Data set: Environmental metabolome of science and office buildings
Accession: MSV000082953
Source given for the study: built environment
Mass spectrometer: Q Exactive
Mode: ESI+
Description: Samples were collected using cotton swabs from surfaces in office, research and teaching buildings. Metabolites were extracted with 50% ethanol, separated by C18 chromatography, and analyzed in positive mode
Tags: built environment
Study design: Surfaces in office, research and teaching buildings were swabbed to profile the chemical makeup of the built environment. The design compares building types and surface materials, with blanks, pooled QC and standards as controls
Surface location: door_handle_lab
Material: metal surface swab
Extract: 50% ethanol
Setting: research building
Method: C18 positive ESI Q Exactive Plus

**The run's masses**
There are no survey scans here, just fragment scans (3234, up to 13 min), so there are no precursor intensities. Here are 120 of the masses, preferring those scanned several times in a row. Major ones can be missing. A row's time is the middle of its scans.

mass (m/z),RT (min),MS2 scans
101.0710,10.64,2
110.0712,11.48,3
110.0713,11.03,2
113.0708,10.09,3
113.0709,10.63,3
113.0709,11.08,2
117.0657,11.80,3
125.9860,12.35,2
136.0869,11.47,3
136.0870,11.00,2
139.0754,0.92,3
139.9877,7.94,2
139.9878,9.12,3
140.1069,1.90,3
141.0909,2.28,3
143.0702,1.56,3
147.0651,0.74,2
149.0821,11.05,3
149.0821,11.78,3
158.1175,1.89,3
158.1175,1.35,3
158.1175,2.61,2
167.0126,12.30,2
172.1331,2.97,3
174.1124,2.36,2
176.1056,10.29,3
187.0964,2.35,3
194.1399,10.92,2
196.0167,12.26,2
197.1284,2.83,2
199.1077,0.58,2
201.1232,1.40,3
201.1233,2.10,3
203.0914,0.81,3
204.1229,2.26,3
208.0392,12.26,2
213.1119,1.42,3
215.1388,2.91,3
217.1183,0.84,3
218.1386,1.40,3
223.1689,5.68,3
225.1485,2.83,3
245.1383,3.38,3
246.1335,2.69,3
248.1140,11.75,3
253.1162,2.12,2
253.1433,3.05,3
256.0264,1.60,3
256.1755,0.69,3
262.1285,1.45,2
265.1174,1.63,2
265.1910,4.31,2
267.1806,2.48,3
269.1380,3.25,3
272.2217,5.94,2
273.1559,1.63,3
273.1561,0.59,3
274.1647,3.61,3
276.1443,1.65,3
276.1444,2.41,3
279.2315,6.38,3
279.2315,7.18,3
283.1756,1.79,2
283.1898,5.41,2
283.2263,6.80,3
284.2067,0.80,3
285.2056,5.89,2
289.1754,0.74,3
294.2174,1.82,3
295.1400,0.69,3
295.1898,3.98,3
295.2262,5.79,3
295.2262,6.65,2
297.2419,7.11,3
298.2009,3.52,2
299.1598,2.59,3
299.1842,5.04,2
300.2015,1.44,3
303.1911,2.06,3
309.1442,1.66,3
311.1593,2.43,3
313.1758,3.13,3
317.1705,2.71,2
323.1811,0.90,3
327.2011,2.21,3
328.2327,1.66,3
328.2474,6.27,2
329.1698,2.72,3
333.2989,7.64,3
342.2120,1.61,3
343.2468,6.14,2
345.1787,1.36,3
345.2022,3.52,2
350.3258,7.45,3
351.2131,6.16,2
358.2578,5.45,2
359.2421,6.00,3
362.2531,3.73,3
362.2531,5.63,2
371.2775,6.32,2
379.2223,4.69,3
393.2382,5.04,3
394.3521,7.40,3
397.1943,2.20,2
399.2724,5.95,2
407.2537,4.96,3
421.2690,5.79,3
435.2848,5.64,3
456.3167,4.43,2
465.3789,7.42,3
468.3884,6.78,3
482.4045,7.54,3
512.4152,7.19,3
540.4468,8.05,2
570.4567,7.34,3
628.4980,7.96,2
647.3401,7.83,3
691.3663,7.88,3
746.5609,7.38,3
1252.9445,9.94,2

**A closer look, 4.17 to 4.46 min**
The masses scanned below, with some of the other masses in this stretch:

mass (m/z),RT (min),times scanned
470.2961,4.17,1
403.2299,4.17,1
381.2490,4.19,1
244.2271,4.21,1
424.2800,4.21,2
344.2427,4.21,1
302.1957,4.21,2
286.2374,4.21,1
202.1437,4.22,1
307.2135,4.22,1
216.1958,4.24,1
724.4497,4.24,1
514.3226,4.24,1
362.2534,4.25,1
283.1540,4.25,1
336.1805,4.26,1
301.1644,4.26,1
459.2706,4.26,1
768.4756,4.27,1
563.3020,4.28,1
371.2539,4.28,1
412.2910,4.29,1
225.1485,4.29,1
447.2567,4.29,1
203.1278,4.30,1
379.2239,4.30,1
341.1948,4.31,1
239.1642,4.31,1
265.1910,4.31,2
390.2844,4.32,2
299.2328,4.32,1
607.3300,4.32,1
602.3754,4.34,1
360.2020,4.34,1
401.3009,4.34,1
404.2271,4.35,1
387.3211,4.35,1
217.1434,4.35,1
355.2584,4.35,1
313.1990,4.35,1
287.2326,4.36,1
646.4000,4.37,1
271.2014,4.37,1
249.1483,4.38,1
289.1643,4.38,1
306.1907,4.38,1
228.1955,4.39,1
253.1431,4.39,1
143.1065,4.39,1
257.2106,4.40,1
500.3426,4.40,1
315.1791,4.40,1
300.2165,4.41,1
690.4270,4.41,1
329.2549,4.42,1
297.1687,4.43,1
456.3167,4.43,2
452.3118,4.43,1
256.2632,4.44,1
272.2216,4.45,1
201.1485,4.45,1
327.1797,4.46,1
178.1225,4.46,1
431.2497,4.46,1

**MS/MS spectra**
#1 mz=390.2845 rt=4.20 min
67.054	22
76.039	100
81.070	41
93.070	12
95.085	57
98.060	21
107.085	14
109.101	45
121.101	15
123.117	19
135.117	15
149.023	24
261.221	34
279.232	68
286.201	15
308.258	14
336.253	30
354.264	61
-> Ion C20H40NO6+, likely [M+H]+ of C20H39NO6; structure open. (p = 0.95). Class: Carboxylic acids and derivatives.
Fragment ions: 354.264 = C20H36NO4+ (loss of 2 H2O) | 336.253 = C20H34NO3+ (loss of 3 H2O) | 308.258 = C19H34NO2+ | 286.201 = C15H28NO4+ | 279.232 = C18H31O2+ | 261.221 = C18H29O+ | 149.023 = C8H5O3+ | 135.117 = C10H15+ | 123.117 = C9H15+ | 121.101 = C9H13+ | 109.101 = C8H13+ | 107.085 = C8H11+ | 98.060 = C5H8NO+ | 95.085 = C7H11+ | 93.070 = C7H9+ | 81.070 = C6H9+ | 76.039 = C2H6NO2+ | 67.054 = C5H7+
Chance of each structure for C20H39NO6 [M+H]+: O=C(O)CNC(=O)CCCCCCCC(O)C(O)CCCCCCCCO (in silico) 0.12 | other 0.88

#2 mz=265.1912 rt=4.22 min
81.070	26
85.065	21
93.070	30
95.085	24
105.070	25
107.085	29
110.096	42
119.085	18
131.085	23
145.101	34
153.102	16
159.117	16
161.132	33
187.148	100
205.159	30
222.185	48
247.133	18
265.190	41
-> Precursor loses HNCO to 222.185. Low-mass fragments fit 161.132 C12H17+, 159.117 C12H15+, 153.102 C8H13N2O+, 145.101 C11H13+, 131.085 C10H11+, 119.085 C9H11+, 110.096 C7H12N+, 107.085 C8H11+, 105.070 C8H9+, 95.085 C7H11+, 93.070 C7H9+, 85.065 C5H9O+, 81.070 C6H9+. Tentative formulas, best first: C15H25N2O2+, score 0.46. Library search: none.

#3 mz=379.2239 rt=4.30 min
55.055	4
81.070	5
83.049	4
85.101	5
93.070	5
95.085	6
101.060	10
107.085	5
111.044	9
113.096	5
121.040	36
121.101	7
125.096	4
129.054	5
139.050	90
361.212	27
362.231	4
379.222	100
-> The ion is C20H31N2O5+. (p = 0.94).
Fragment ions: 379.222 = precursor | 361.212 = C20H29N2O4+ (loss of H2O) | 139.050 = C6H7N2O2+ | 129.054 = C6H9O3+ | 125.096 = C8H13O+ | 121.101 = C9H13+ | 121.040 = C6H5N2O+ | 113.096 = C7H13O+ | 111.044 = C6H7O2+ | 107.085 = C8H11+ | 101.060 = C5H9O2+ | 95.085 = C7H11+ | 93.070 = C7H9+ | 85.101 = C6H13+ | 83.049 = C5H7O+ | 81.070 = C6H9+ | 55.055 = C4H7+

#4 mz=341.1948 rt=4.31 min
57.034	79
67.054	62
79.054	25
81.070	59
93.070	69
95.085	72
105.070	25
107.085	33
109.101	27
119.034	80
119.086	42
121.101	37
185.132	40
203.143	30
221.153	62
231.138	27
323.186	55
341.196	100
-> Level 4: C18H29O6+.
Fragment ions: 341.196 = precursor | 323.186 = C18H27O5+ (loss of H2O) | 231.138 = C15H19O2+ | 221.153 = C14H21O2+ | 203.143 = C14H19O+ | 185.132 = C14H17+ | 121.101 = C9H13+ | 119.086 = C9H11+ | 119.034 = C4H7O4+ | 109.101 = C8H13+ | 107.085 = C8H11+ | 105.070 = C8H9+ | 95.085 = C7H11+ | 93.070 = C7H9+ | 81.070 = C6H9+ | 79.054 = C6H7+ | 67.054 = C5H7+ | 57.034 = C3H5O+

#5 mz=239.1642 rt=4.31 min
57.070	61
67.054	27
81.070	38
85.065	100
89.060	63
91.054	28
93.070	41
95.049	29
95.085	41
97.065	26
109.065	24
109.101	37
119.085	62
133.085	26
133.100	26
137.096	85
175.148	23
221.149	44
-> Ion C14H23O3+, likely [M+H]+ of C14H22O3; structure open. (p = 0.91).
Fragment ions: 175.148 = C13H19+ (loss of CH2O2 + H2O) | 137.096 = C9H13O+ | 119.085 = C9H11+ | 109.101 = C8H13+ | 109.065 = C7H9O+ | 97.065 = C6H9O+ | 95.085 = C7H11+ | 95.049 = C6H7O+ | 93.070 = C7H9+ | 91.054 = C7H7+ | 85.065 = C5H9O+ | 81.070 = C6H9+ | 67.054 = C5H7+ | 57.070 = C4H9+

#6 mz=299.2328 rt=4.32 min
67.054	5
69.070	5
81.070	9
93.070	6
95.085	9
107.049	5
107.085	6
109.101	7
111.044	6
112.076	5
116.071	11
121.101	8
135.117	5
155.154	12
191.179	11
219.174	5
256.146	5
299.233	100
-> Best ion formula, uncertain: C16H31N2O3+. This ion alone may not settle the call. (p = 0.53).
Fragment ions: 299.233 = precursor | 219.174 = C15H23O+ | 191.179 = C14H23+ | 155.154 = C9H19N2+ | 135.117 = C10H15+ | 121.101 = C9H13+ | 116.071 = C5H10NO2+ | 112.076 = C6H10NO+ | 111.044 = C6H7O2+ | 109.101 = C8H13+ | 107.085 = C8H11+ | 107.049 = C7H7O+ | 95.085 = C7H11+ | 93.070 = C7H9+ | 81.070 = C6H9+ | 69.070 = C5H9+ | 67.054 = C5H7+

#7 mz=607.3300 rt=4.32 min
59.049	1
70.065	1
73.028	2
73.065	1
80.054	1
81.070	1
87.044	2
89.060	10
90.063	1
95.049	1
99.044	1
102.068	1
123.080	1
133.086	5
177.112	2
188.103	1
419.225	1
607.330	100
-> Ion C27H52NaO13+, likely [M+Na]+ of C27H52O13; structure open. This ion alone may not settle the call. (p = 0.92).
Fragment ions: 607.330 = precursor | 419.225 = C18H36NaO9+ | 177.112 = C8H17O4+ | 133.086 = C6H13O3+ | 123.080 = C8H11O+ | 99.044 = C5H7O2+ | 95.049 = C6H7O+ | 89.060 = C4H9O2+ | 87.044 = C4H7O2+ | 81.070 = C6H9+ | 73.065 = C4H9O+ | 73.028 = C3H5O2+ | 59.049 = C3H7O+

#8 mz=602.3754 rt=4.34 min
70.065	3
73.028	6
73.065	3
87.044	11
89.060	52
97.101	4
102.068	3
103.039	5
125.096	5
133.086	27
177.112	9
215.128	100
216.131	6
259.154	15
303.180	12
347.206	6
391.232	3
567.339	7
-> Elutes with scan 7, and together they fit one molecule, C27H52O13, as [M+Na]+ there and [M+NH4]+ here. So this ion is probably C27H56NO13+.
Fragment ions: 567.339 = C27H51O12+ (loss of H2O + NH3) | 303.180 = C15H27O6+ | 259.154 = C13H23O5+ | 215.128 = C11H19O4+ | 177.112 = C8H17O4+ | 133.086 = C6H13O3+ | 125.096 = C8H13O+ | 103.039 = C4H7O3+ | 97.101 = C7H13+ | 89.060 = C4H9O2+ | 87.044 = C4H7O2+ | 73.028 = C3H5O2+
Chance of each structure for C27H52O13 [M+NH4]+: O=C(O)CCCCCCCC(=O)OCCOCCOCCOCCOCCOCCOCCOCCOCCO (in silico) 0.15 | O=C(CCCCCCCC(=O)OCCOCCOCCOCCOCCO)OCCOCCOCCOCCO (in silico) 0.07 | other 0.78

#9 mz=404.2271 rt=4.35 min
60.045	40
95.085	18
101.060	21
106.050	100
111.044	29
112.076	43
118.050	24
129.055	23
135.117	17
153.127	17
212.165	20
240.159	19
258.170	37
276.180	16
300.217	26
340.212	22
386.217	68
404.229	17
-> The ion is C19H34NO8+. (p = 0.99).
Fragment ions: 404.229 = precursor | 386.217 = C19H32NO7+ (loss of H2O) | 340.212 = C18H30NO5+ (loss of CH2O2 + H2O) | 300.217 = C16H30NO4+ | 276.180 = C13H26NO5+ | 258.170 = C13H24NO4+ | 240.159 = C13H22NO3+ | 212.165 = C12H22NO2+ | 153.127 = C10H17O+ | 135.117 = C10H15+ | 129.055 = C6H9O3+ | 118.050 = C4H8NO3+ | 112.076 = C6H10NO+ | 111.044 = C6H7O2+ | 106.050 = C3H8NO3+ | 101.060 = C5H9O2+ | 95.085 = C7H11+ | 60.045 = C2H6NO+

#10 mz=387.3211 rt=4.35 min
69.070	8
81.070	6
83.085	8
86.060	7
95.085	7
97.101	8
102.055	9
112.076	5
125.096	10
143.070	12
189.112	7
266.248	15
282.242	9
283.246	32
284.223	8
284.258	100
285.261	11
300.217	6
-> Ion C21H43N2O4+, likely [M+H]+ of C21H42N2O4; structure open. (p = 0.78).
Fragment ions: 300.217 = C16H30NO4+ (loss of C5H13N) | 284.258 = C17H34NO2+ | 282.242 = C17H32NO2+ | 266.248 = C17H32NO+ | 189.112 = C9H17O4+ | 143.070 = C7H11O3+ | 125.096 = C8H13O+ | 112.076 = C6H10NO+ | 102.055 = C4H8NO2+ | 97.101 = C7H13+ | 95.085 = C7H11+ | 86.060 = C4H8NO+ | 83.085 = C6H11+ | 81.070 = C6H9+ | 69.070 = C5H9+

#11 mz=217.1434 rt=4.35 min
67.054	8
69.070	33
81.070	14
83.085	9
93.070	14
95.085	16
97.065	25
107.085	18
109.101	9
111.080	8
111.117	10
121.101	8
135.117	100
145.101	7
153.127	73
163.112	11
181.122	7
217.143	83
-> [M+H]+ of C11H20O4, probably Undecanedioic acid, O=C(O)CCCCCCCCCC(=O)O. (p = 0.86).
Fragment ions: 217.143 = precursor | 181.122 = C11H17O2+ (loss of 2 H2O) | 163.112 = C11H15O+ (loss of 3 H2O) | 153.127 = C10H17O+ (loss of CH2O2 + H2O) | 145.101 = C11H13+ | 135.117 = C10H15+ | 121.101 = C9H13+ | 111.117 = C8H15+ | 111.080 = C7H11O+ | 109.101 = C8H13+ | 107.085 = C8H11+ | 97.065 = C6H9O+ | 95.085 = C7H11+ | 93.070 = C7H9+ | 83.085 = C6H11+ | 81.070 = C6H9+ | 69.070 = C5H9+ | 67.054 = C5H7+
Chance of each structure for C11H20O4 [M+H]+: Undecanedioic acid, O=C(O)CCCCCCCCCC(=O)O 0.86 | other 0.14

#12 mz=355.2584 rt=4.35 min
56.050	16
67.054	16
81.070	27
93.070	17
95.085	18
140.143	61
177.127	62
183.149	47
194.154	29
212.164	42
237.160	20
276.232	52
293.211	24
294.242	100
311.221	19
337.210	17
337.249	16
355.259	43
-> Formula C19H34N2O4 ([M+H]+), rings plus double bonds: 4. No structure assigned.
Fragment ions: 355.259 = precursor | 337.249 = C19H33N2O3+ (loss of H2O) | 311.221 = C18H31O4+ (loss of CH4N2) | 294.242 = C18H32NO2+ (loss of CH3NO2) | 293.211 = C18H29O3+ (loss of CH6N2O) | 276.232 = C18H30NO+ (loss of CH5NO3) | 237.160 = C13H21N2O2+ | 212.164 = C12H22NO2+ | 194.154 = C12H20NO+ | 183.149 = C10H19N2O+ | 177.127 = C12H17O+ | 140.143 = C9H18N+ | 95.085 = C7H11+ | 93.070 = C7H9+ | 81.070 = C6H9+ | 67.054 = C5H7+ | 56.050 = C3H6N+

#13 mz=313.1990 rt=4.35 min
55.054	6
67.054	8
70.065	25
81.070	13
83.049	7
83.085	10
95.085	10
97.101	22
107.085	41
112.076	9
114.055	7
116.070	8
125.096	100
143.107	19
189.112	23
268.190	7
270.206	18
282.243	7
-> Low-mass fragments fit 143.107 C8H15O2+, 125.096 C8H13O+, 112.076 C6H10NO+, 107.085 C8H11+, 97.101 C7H13+, 95.085 C7H11+, 83.085 C6H11+, 83.049 C5H7O+, 81.070 C6H9+, 70.065 C4H8N+, 67.054 C5H7+, 55.054 C4H7+. Often a marker: 70.065 (proline immonium); isomers are possible. Formula: undetermined. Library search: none.

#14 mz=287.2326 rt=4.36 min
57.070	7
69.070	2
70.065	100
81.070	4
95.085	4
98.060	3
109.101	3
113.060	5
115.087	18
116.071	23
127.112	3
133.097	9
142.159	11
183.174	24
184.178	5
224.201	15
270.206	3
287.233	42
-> Ion C15H31N2O3+, likely [M+H]+ of C15H30N2O3; structure open. (p = 0.86). Class: Carboxylic acids and derivatives.
Fragment ions: 287.233 = precursor | 224.201 = C14H26NO+ (loss of CH5NO2) | 183.174 = C12H23O+ | 142.159 = C9H20N+ | 133.097 = C5H13N2O2+ | 116.071 = C5H10NO2+ | 115.087 = C5H11N2O+ | 113.060 = C6H9O2+ | 95.085 = C7H11+ | 81.070 = C6H9+ | 70.065 = C4H8N+ | 57.070 = C4H9+

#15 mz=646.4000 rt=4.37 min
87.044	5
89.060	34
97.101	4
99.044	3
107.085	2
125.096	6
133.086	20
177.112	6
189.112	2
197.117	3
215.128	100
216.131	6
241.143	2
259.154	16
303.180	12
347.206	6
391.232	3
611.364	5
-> Ion C29H60NO14+, likely [M+NH4]+ of C29H56O14; structure open. (p = 0.98).
Fragment ions: 611.364 = C29H55O13+ (loss of H2O + NH3) | 347.206 = C17H31O7+ | 303.180 = C15H27O6+ | 259.154 = C13H23O5+ | 215.128 = C11H19O4+ | 177.112 = C8H17O4+ | 133.086 = C6H13O3+ | 125.096 = C8H13O+ | 89.060 = C4H9O2+ | 87.044 = C4H7O2+
Chance of each structure for C29H56O14 [M+NH4]+: O=C(O)CCCCCCCC(=O)OCCOCCOCCOCCOCCOCCOCCOCCOCCOCCO (in silico) 0.16 | other 0.84

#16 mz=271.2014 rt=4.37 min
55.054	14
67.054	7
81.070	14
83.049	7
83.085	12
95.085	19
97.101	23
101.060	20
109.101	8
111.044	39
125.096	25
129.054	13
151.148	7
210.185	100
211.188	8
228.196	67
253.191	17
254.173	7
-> Ion C14H27N2O3+, likely [M+H]+ of C14H26N2O3; structure open. (p = 0.85).
Fragment ions: 253.191 = C14H25N2O2+ (loss of H2O) | 228.196 = C13H26NO2+ (loss of HNCO) | 210.185 = C13H24NO+ (loss of CH3NO2) | 151.148 = C11H19+ | 129.054 = C6H9O3+ | 125.096 = C8H13O+ | 111.044 = C6H7O2+ | 109.101 = C8H13+ | 101.060 = C5H9O2+ | 97.101 = C7H13+ | 95.085 = C7H11+ | 83.085 = C6H11+ | 83.049 = C5H7O+ | 81.070 = C6H9+ | 67.054 = C5H7+ | 55.054 = C4H7+

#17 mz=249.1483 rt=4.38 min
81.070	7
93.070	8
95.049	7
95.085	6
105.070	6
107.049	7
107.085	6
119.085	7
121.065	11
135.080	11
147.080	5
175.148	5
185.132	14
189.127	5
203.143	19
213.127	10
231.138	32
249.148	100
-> The ion is C15H21O3+. (p = 1.00). Class: Prenol lipids.
Fragment ions: 249.148 = precursor | 231.138 = C15H19O2+ (loss of H2O) | 213.127 = C15H17O+ (loss of 2 H2O) | 203.143 = C14H19O+ (loss of CH2O2) | 189.127 = C13H17O+ (loss of C2H4O2) | 185.132 = C14H17+ (loss of CH2O2 + H2O) | 175.148 = C13H19+ (loss of C2H2O3) | 147.080 = C10H11O+ | 135.080 = C9H11O+ | 121.065 = C8H9O+ | 119.085 = C9H11+ | 107.085 = C8H11+ | 107.049 = C7H7O+ | 105.070 = C8H9+ | 95.085 = C7H11+ | 95.049 = C6H7O+ | 93.070 = C7H9+ | 81.070 = C6H9+

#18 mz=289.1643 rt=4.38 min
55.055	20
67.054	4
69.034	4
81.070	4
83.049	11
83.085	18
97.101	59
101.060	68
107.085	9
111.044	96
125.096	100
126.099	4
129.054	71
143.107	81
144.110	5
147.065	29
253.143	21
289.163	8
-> The ion is C14H25O6+. (p = 0.99).
Fragment ions: 289.163 = precursor | 253.143 = C14H21O4+ (loss of 2 H2O) | 147.065 = C6H11O4+ | 143.107 = C8H15O2+ | 129.054 = C6H9O3+ | 125.096 = C8H13O+ | 111.044 = C6H7O2+ | 107.085 = C8H11+ | 101.060 = C5H9O2+ | 97.101 = C7H13+ | 83.085 = C6H11+ | 83.049 = C5H7O+ | 81.070 = C6H9+ | 69.034 = C4H5O+ | 55.055 = C4H7+

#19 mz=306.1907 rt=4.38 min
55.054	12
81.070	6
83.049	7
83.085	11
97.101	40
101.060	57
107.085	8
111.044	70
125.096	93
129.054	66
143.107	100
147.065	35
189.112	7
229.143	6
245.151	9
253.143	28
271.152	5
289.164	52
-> [M+NH4]+ of C14H24O6; a weak lead is Mono(2-ethyl-5-carboxypentyl) adipate, CCC(CCCC(=O)O)COC(=O)CCCCC(=O)O or something close to it. (p = 0.51).
Fragment ions: 289.164 = C14H25O6+ (loss of NH3) | 253.143 = C14H21O4+ (loss of 2 H2O + NH3) | 229.143 = C12H21O4+ (loss of C2H7NO2) | 189.112 = C9H17O4+ | 147.065 = C6H11O4+ | 143.107 = C8H15O2+ | 129.054 = C6H9O3+ | 125.096 = C8H13O+ | 111.044 = C6H7O2+ | 107.085 = C8H11+ | 101.060 = C5H9O2+ | 97.101 = C7H13+ | 83.085 = C6H11+ | 83.049 = C5H7O+ | 81.070 = C6H9+ | 55.054 = C4H7+
Chance of each structure for C14H24O6 [M+NH4]+: Mono(2-ethyl-5-carboxypentyl) adipate, CCC(CCCC(=O)O)COC(=O)CCCCC(=O)O 0.11 | 2-hydroxy-2-(4-hydroxyheptyl)-1,3-dioxonane-4,9-dione, CCCC(O)CCCC1(O)OC(=O)CCCCC(=O)O1 0.04 | other 0.85

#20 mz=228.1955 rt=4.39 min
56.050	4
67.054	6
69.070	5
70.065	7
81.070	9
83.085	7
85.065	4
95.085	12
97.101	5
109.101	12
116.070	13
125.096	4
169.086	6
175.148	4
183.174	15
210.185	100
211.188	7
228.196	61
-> The ion is C13H26NO2+. (p = 1.00).
Fragment ions: 228.196 = precursor | 210.185 = C13H24NO+ (loss of H2O) | 183.174 = C12H23O+ (loss of CH3NO) | 175.148 = C13H19+ (loss of 2 H2O + NH3) | 116.070 = C5H10NO2+ | 109.101 = C8H13+ | 97.101 = C7H13+ | 95.085 = C7H11+ | 83.085 = C6H11+ | 81.070 = C6H9+ | 70.065 = C4H8N+ | 69.070 = C5H9+ | 67.054 = C5H7+

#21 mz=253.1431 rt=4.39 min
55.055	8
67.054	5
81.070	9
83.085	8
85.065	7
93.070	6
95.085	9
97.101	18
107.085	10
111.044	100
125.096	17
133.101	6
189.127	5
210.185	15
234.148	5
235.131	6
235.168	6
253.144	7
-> Appears at about the same time as scan 19, and the two masses fit one molecule, C14H24O6, as [M+NH4]+ there and [M+H-2H2O]+ here. The ion is then C14H21O4+.
Fragment ions: 253.144 = precursor | 189.127 = C13H17O+ (loss of CH2O2 + H2O) | 133.101 = C10H13+ | 125.096 = C8H13O+ | 111.044 = C6H7O2+ | 107.085 = C8H11+ | 97.101 = C7H13+ | 95.085 = C7H11+ | 93.070 = C7H9+ | 85.065 = C5H9O+ | 83.085 = C6H11+ | 81.070 = C6H9+ | 67.054 = C5H7+ | 55.055 = C4H7+

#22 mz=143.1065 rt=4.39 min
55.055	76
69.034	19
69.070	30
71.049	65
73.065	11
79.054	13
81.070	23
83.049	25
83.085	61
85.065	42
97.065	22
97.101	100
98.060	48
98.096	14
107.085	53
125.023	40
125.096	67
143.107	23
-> The ion is C8H15O2+. (p = 1.00).
Fragment ions: 143.107 = precursor | 125.096 = C8H13O+ (loss of H2O) | 107.085 = C8H11+ (loss of 2 H2O) | 97.101 = C7H13+ (loss of CH2O2) | 97.065 = C6H9O+ (loss of C2H6O) | 85.065 = C5H9O+ (loss of C3H6O) | 83.085 = C6H11+ (loss of C2H4O2) | 83.049 = C5H7O+ (loss of C3H8O) | 81.070 = C6H9+ (loss of C2H6O2) | 79.054 = C6H7+ | 73.065 = C4H9O+ (loss of C4H6O) | 71.049 = C4H7O+ (loss of C4H8O) | 69.070 = C5H9+ (loss of C3H6O2) | 69.034 = C4H5O+ (loss of C4H10O) | 55.055 = C4H7+ (loss of C4H8O2)

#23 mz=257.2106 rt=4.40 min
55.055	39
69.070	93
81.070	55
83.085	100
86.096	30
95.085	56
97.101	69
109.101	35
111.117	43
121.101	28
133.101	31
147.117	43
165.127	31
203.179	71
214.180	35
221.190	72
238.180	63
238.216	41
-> Precursor loses 2 H2O to 221.190, 3 H2O to 203.179. Low-mass fragments fit 111.117 C8H15+, 109.101 C8H13+, 97.101 C7H13+, 95.085 C7H11+, 83.085 C6H11+, 81.070 C6H9+, 69.070 C5H9+, 55.055 C4H7+. Formula: undetermined. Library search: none.

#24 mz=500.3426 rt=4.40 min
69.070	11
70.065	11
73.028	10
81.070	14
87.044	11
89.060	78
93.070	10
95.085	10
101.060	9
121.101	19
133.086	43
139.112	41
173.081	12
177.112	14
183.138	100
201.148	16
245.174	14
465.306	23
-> Ion C23H50NO10+, likely [M+NH4]+ of C23H46O10; structure open. (p = 0.96).
Fragment ions: 465.306 = C23H45O9+ (loss of H2O + NH3) | 245.174 = C13H25O4+ | 201.148 = C11H21O3+ | 183.138 = C11H19O2+ | 177.112 = C8H17O4+ | 173.081 = C8H13O4+ | 139.112 = C9H15O+ | 133.086 = C6H13O3+ | 121.101 = C9H13+ | 101.060 = C5H9O2+ | 95.085 = C7H11+ | 93.070 = C7H9+ | 89.060 = C4H9O2+ | 87.044 = C4H7O2+ | 81.070 = C6H9+ | 73.028 = C3H5O2+ | 69.070 = C5H9+

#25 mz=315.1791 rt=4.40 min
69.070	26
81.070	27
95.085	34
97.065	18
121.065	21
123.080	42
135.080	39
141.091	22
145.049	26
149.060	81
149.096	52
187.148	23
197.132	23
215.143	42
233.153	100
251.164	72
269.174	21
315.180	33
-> The ion is best explained as C16H27O6+.
Fragment ions: 315.180 = precursor | 269.174 = C15H25O4+ (loss of CH2O2) | 251.164 = C15H23O3+ (loss of CH2O2 + H2O) | 233.153 = C15H21O2+ | 215.143 = C15H19O+ | 197.132 = C15H17+ | 187.148 = C14H19+ | 149.096 = C10H13O+ | 149.060 = C9H9O2+ | 145.049 = C6H9O4+ | 141.091 = C8H13O2+ | 135.080 = C9H11O+ | 123.080 = C8H11O+ | 121.065 = C8H9O+ | 97.065 = C6H9O+ | 95.085 = C7H11+ | 81.070 = C6H9+ | 69.070 = C5H9+

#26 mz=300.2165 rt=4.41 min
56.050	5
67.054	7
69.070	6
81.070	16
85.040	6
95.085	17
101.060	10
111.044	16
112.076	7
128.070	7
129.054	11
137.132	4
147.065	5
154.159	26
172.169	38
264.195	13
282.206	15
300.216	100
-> The ion is C16H30NO4+. (p = 0.99).
Fragment ions: 300.216 = precursor | 282.206 = C16H28NO3+ (loss of H2O) | 264.195 = C16H26NO2+ (loss of 2 H2O) | 172.169 = C10H22NO+ | 154.159 = C10H20N+ | 147.065 = C6H11O4+ | 137.132 = C10H17+ | 129.054 = C6H9O3+ | 128.070 = C6H10NO2+ | 112.076 = C6H10NO+ | 111.044 = C6H7O2+ | 101.060 = C5H9O2+ | 95.085 = C7H11+ | 81.070 = C6H9+ | 69.070 = C5H9+ | 67.054 = C5H7+ | 56.050 = C3H6N+

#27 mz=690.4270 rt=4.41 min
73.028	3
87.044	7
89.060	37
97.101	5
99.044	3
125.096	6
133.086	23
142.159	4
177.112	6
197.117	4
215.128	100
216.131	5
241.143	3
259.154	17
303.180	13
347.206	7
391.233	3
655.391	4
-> Ion C31H64NO15+, likely [M+NH4]+ of C31H60O15; structure open. (p = 0.96).
Fragment ions: 347.206 = C17H31O7+ | 303.180 = C15H27O6+ | 259.154 = C13H23O5+ | 215.128 = C11H19O4+ | 177.112 = C8H17O4+ | 133.086 = C6H13O3+ | 125.096 = C8H13O+ | 97.101 = C7H13+ | 89.060 = C4H9O2+ | 87.044 = C4H7O2+
Chance of each structure for C31H60O15 [M+NH4]+: O=C(O)CCCCCCCC(=O)OCCOCCOCCOCCOCCOCCOCCOCCOCCOCCOCCO (in silico) 0.20 | other 0.80

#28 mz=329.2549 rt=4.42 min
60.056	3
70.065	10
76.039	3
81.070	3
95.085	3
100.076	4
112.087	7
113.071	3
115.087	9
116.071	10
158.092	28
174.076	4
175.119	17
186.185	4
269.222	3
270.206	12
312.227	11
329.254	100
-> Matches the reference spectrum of C10:0 N-Acyl Arginine. Formula C16H32N4O3, ion [M+H]+, structure CCCCCCCCCC(=O)NC(CCCNC(=N)N)C(=O)O.
Fragment ions: 329.254 = precursor | 312.227 = C16H30N3O3+ (loss of NH3) | 270.206 = C15H28NO3+ from *CCCC(NC(=O)CCCCCCCCC)C(=O)O | 269.222 = C15H29N2O2+ (loss of CH4N2O) | 186.185 = C11H24NO+ | 175.119 = C6H15N4O2+ from *NC(CCCNC(=N)N)C(=O)O | 158.092 = C6H12N3O2+ from *C(CCCNC(=N)N)C(=O)O | 116.071 = C5H10NO2+ | 115.087 = C5H11N2O+ | 113.071 = C5H9N2O+ | 112.087 = C5H10N3+ | 100.076 = C5H10NO+ | 95.085 = C7H11+ | 81.070 = C6H9+ | 76.039 = C2H6NO2+ | 70.065 = C4H8N+

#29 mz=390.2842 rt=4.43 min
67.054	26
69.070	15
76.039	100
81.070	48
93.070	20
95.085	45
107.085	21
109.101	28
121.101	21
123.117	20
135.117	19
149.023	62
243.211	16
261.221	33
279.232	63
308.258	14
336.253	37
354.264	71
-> Ion C20H40NO6+, likely [M+H]+ of C20H39NO6; structure open. (p = 0.95). Class: Carboxylic acids and derivatives.
Fragment ions: 354.264 = C20H36NO4+ (loss of 2 H2O) | 336.253 = C20H34NO3+ (loss of 3 H2O) | 308.258 = C19H34NO2+ | 279.232 = C18H31O2+ | 261.221 = C18H29O+ | 243.211 = C18H27+ | 149.023 = C8H5O3+ | 135.117 = C10H15+ | 123.117 = C9H15+ | 121.101 = C9H13+ | 109.101 = C8H13+ | 107.085 = C8H11+ | 95.085 = C7H11+ | 93.070 = C7H9+ | 81.070 = C6H9+ | 76.039 = C2H6NO2+ | 69.070 = C5H9+ | 67.054 = C5H7+
Chance of each structure for C20H39NO6 [M+H]+: O=C(O)CNC(=O)CCCCCCCC(O)C(O)CCCCCCCCO (in silico) 0.12 | other 0.88

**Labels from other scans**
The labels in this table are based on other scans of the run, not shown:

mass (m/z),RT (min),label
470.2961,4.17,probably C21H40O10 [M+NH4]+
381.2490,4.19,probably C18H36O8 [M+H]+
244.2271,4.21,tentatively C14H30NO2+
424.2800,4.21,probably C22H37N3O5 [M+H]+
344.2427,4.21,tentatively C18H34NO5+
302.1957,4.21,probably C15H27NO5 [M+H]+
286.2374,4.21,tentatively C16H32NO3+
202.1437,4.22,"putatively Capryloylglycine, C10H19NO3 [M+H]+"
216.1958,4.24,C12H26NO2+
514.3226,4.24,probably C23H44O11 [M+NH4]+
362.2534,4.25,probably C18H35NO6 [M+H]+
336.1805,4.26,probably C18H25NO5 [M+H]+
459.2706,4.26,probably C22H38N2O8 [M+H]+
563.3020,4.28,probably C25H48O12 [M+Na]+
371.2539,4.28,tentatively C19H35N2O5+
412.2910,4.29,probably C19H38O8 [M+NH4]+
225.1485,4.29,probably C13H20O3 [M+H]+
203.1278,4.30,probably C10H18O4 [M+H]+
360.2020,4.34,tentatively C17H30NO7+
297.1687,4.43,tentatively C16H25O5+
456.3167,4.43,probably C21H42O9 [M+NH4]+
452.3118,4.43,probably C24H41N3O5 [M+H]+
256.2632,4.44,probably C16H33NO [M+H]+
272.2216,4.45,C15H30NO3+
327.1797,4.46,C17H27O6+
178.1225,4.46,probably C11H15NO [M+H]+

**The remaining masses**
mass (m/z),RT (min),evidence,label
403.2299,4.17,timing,probably [M+Na]+ of the molecule that gives 381.2490 (C18H36O8)
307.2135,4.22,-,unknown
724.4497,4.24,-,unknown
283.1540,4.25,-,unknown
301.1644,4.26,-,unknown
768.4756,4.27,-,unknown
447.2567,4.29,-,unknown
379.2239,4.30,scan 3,C20H31N2O5+
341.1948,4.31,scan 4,C18H29O6+
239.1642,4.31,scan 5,probably C14H22O3 [M+H]+
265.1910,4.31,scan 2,unknown
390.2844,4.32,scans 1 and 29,probably C20H39NO6 [M+H]+
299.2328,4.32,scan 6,tentatively C16H31N2O3+
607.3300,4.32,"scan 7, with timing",probably [M+Na]+ of the molecule that gives 602.3754 (C27H52O13)
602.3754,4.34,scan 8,probably C27H52O13 [M+NH4]+
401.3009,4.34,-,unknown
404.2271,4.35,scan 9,C19H34NO8+
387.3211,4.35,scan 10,probably C21H42N2O4 [M+H]+
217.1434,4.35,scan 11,"likely Undecanedioic acid, C11H20O4 [M+H]+"
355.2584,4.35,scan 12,probably C19H34N2O4 [M+H]+
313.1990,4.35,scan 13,unknown
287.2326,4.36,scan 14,probably C15H30N2O3 [M+H]+
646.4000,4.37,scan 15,probably C29H56O14 [M+NH4]+
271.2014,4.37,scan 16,probably C14H26N2O3 [M+H]+
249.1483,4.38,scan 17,C15H21O3+
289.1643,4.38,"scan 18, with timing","probably [M+H]+ of the molecule that gives 306.1907 (tentatively Mono(2-ethyl-5-carboxypentyl) adipate or an isomer), usually a lab contaminant"
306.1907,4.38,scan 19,"tentatively Mono(2-ethyl-5-carboxypentyl) adipate or an isomer, C14H24O6 [M+NH4]+, usually a lab contaminant"
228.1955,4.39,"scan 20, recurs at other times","C13H26NO2+ (perhaps background, or a peak's tail)"
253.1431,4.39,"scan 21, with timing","probably [M+H-2H2O]+ of the molecule that gives 306.1907 (tentatively Mono(2-ethyl-5-carboxypentyl) adipate or an isomer), usually a lab contaminant"
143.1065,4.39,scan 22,C8H15O2+
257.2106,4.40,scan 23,unknown
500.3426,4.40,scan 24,probably C23H46O10 [M+NH4]+
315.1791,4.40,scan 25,C16H27O6+
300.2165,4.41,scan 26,C16H30NO4+
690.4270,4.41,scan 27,probably C31H60O15 [M+NH4]+
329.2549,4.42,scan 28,"putatively C10:0 N-Acyl Arginine, C16H32N4O3 [M+H]+"
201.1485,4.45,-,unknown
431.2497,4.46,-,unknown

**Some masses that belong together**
- At 4.19 min, 2 masses probably come from one molecule, C18H36O8: 381.2490 [M+H]+ and 403.2299 [M+Na]+.
- At 4.34 min, 2 masses probably come from one molecule, C27H52O13: 602.3754 [M+NH4]+ and 607.3300 [M+Na]+.
- At 4.38 min, 3 masses probably come from one molecule, tentatively Mono(2-ethyl-5-carboxypentyl) adipate or an isomer (C14H24O6), usually a lab contaminant: 306.1907 [M+NH4]+, 289.1643 [M+H]+ and 253.1431 [M+H-2H2O]+.